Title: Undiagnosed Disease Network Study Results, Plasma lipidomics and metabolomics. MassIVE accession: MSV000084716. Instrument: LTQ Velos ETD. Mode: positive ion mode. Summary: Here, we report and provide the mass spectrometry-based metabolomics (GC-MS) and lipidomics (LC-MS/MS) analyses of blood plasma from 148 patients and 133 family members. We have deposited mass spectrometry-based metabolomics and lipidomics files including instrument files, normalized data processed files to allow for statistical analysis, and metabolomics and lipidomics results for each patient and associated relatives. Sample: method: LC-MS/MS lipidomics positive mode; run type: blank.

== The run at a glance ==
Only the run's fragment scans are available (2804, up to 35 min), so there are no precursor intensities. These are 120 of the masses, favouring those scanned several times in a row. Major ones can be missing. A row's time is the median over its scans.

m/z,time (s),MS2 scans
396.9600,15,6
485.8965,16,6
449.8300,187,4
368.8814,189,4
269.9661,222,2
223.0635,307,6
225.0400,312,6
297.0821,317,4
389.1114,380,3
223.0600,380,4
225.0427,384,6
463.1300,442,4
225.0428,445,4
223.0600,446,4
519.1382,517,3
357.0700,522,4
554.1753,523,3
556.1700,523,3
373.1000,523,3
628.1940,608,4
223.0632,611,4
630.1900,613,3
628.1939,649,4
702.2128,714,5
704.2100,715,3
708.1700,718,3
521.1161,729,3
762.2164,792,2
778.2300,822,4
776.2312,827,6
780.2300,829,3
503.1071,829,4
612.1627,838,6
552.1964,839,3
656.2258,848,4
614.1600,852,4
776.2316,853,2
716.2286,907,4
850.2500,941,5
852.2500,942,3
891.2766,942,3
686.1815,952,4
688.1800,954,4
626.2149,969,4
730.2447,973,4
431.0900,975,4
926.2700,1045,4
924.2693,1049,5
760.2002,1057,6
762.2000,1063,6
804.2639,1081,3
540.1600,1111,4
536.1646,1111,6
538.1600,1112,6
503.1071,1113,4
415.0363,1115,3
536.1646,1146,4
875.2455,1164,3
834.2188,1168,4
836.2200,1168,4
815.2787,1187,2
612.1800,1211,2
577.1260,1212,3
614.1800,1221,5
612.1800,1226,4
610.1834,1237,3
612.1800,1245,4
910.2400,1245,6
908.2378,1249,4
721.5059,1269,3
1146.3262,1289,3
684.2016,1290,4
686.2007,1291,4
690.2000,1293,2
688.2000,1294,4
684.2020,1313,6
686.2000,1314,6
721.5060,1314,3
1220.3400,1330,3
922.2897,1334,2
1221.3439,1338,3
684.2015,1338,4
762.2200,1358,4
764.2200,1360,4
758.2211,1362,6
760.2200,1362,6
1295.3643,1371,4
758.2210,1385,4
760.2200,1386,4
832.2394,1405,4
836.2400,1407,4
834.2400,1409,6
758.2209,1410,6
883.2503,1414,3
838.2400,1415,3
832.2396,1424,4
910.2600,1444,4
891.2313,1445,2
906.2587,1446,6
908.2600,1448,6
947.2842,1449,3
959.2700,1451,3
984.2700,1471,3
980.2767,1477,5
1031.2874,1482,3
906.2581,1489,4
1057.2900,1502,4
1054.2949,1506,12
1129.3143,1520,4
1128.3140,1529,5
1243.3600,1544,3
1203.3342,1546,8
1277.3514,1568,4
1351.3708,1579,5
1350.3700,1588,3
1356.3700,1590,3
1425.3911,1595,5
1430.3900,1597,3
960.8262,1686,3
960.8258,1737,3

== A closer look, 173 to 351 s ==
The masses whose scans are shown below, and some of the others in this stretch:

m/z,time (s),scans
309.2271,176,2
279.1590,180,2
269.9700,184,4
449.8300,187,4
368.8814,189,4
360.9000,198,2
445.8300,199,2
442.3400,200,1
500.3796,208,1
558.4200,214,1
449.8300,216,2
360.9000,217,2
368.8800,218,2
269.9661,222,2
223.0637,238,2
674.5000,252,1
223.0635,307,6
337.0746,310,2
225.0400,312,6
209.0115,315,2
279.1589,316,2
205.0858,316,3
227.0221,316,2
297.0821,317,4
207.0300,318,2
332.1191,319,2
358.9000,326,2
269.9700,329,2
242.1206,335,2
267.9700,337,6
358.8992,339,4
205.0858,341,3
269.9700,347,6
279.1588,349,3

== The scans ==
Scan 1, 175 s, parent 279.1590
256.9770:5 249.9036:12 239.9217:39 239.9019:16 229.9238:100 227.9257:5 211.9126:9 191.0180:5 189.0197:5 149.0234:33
Ion formula probably C16H23O4+. Much of the strong signal is not assigned to this ion.

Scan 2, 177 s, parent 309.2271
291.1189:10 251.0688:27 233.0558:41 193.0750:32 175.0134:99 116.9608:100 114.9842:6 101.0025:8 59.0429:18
Ion formula probably C15H33O6+. This scan alone may not settle the call. Much of the strong signal is not assigned to this ion.

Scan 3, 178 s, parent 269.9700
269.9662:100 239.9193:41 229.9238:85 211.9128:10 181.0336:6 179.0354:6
Reads as inorganic or metal-containing ion. (p = 0.80)

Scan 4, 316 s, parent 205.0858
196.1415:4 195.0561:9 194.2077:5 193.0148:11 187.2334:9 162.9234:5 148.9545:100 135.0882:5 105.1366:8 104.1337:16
Ion formula probably C12H13O3+. This scan alone may not settle the call. Much of the strong signal is not assigned to this ion.

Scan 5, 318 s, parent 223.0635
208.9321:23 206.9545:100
Reads as siloxane background ion. This scan alone may not settle the call. (p = 0.93)

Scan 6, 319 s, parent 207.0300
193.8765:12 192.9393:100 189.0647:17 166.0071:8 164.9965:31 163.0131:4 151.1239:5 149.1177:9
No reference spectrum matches. No confident formula.

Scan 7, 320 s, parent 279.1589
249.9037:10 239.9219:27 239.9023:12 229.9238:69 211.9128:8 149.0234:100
[M+H]+ of C16H22O4; a weak lead is Dibutyl phthalate, CCCCOC(=O)c1ccccc1C(=O)OCCCC or something close to it.

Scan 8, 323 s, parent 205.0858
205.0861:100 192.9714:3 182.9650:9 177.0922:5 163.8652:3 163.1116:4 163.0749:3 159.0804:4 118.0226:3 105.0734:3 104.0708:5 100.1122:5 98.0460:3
Ion formula probably C12H13O3+. This scan alone may not settle the call.

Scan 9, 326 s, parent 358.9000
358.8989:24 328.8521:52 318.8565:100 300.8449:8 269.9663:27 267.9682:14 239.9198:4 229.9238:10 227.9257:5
Reads as inorganic or metal-containing ion. (p = 0.80)

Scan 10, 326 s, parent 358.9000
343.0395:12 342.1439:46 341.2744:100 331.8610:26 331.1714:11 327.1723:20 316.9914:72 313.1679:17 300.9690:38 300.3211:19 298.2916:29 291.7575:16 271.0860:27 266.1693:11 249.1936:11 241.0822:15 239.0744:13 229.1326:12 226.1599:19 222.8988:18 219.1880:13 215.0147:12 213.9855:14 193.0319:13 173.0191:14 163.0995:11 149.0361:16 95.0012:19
Reads as inorganic or metal-containing ion. This scan alone may not settle the call. (p = 0.77)

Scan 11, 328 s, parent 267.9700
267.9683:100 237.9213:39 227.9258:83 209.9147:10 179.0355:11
Reads as inorganic or metal-containing ion. (p = 0.80)

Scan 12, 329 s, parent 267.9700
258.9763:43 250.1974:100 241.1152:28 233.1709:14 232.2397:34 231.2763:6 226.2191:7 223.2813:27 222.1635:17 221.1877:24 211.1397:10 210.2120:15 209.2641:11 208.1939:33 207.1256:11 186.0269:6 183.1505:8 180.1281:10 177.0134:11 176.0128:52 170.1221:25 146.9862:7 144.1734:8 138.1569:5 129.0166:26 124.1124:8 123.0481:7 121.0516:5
Reads as inorganic or metal-containing ion. This scan alone may not settle the call. (p = 0.78)

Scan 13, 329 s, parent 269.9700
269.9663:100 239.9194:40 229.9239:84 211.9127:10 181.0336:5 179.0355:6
Reads as inorganic or metal-containing ion. (p = 0.80)

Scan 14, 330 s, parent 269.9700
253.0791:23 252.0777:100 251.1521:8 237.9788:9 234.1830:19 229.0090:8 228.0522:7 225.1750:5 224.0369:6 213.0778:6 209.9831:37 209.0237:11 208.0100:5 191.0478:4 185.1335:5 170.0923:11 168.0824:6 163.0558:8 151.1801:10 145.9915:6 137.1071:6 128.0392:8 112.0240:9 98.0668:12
Reads as inorganic or metal-containing ion. This scan alone may not settle the call. (p = 0.78)

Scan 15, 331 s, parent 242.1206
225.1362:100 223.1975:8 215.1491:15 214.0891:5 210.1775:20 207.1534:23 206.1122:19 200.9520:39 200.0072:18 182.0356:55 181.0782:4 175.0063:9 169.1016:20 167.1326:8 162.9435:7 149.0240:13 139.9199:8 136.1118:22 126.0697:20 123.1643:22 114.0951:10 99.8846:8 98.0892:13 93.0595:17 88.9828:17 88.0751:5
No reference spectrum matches. No confident formula. Fragments with one fitting formula: 136.1118 C9H14N+, 88.0751 C4H10NO+.

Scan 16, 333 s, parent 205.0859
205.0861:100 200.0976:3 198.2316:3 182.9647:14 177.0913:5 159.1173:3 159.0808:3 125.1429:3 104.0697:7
Ion formula probably C12H13O3+. This scan alone may not settle the call.

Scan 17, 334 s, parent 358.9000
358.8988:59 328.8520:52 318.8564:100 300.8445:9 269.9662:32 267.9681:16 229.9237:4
Reads as inorganic or metal-containing ion. (p = 0.80)

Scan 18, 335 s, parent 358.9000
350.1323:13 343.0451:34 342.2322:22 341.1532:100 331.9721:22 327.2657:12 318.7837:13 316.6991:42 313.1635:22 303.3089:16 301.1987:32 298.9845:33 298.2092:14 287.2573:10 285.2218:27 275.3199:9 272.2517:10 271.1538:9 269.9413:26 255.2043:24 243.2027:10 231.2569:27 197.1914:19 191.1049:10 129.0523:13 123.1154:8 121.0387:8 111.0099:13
Reads as inorganic or metal-containing ion. This scan alone may not settle the call. (p = 0.77)

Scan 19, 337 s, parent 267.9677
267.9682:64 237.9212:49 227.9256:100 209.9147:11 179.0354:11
Reads as inorganic or metal-containing ion. (p = 0.80)

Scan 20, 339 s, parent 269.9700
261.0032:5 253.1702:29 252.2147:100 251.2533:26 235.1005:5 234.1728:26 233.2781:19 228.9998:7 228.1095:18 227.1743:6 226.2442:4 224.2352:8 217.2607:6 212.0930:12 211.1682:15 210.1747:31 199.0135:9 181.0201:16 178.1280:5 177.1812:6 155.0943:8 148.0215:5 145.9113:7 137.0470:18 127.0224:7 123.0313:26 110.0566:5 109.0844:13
Reads as inorganic or metal-containing ion. This scan alone may not settle the call. (p = 0.78)

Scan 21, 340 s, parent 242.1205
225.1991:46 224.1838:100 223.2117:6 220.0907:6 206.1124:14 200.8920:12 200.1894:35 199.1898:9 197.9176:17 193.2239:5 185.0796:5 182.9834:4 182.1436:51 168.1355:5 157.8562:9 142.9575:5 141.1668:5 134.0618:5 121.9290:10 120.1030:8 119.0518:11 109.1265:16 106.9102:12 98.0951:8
Ion formula probably C12H20NO2S+. This scan alone may not settle the call. Much of the strong signal is not assigned to this ion.

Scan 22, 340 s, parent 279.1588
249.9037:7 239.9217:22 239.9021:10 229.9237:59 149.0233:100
[M+H]+ of C16H22O4; a weak lead is Dibutyl phthalate, CCCCOC(=O)c1ccccc1C(=O)OCCCC or something close to it. (p = 0.62).
Peak assignments:
149.0233 = C8H5O3+

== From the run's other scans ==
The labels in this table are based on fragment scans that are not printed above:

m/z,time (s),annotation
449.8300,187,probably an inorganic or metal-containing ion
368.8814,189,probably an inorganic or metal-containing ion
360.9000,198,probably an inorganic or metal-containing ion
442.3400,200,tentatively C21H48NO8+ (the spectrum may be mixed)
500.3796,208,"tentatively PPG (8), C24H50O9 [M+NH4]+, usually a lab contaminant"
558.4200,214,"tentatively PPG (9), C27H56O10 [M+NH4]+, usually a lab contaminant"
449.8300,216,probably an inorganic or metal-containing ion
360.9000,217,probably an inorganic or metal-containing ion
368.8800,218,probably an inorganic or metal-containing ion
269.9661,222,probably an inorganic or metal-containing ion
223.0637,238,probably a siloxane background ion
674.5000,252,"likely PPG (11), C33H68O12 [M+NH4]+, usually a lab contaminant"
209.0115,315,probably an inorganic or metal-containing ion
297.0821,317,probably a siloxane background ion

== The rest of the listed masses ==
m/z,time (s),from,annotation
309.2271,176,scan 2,tentatively C15H33O6+ (the spectrum may be mixed)
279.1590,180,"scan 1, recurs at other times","tentatively C16H23O4+ (the spectrum may be mixed) (perhaps background, or a peak's tail)"
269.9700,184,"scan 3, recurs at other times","probably an inorganic or metal-containing ion (perhaps background, or a peak's tail)"
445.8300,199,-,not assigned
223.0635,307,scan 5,probably a siloxane background ion
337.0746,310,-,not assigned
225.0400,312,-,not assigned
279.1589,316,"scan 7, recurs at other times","tentatively Dibutyl phthalate or an isomer, C16H22O4 [M+H]+, usually a lab contaminant (perhaps background, or a peak's tail)"
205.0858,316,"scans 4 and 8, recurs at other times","tentatively C12H13O3+ (the spectrum may be mixed) (perhaps background, or a peak's tail)"
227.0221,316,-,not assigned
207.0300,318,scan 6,not assigned
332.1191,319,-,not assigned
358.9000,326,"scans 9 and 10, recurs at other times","probably an inorganic or metal-containing ion (perhaps background, or a peak's tail)"
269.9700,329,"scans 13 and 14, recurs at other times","probably an inorganic or metal-containing ion (perhaps background, or a peak's tail)"
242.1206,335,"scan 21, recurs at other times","tentatively C12H20NO2S+ (the spectrum may be mixed) (perhaps background, or a peak's tail)"
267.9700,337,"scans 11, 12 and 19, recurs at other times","probably an inorganic or metal-containing ion (perhaps background, or a peak's tail)"
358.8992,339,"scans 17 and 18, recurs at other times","probably an inorganic or metal-containing ion (perhaps background, or a peak's tail)"
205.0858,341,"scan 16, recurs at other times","tentatively C12H13O3+ (perhaps background, or a peak's tail)"
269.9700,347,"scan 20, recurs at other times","probably an inorganic or metal-containing ion (perhaps background, or a peak's tail)"
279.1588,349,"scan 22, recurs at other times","tentatively Dibutyl phthalate or an isomer, C16H22O4 [M+H]+, usually a lab contaminant (perhaps background, or a peak's tail)"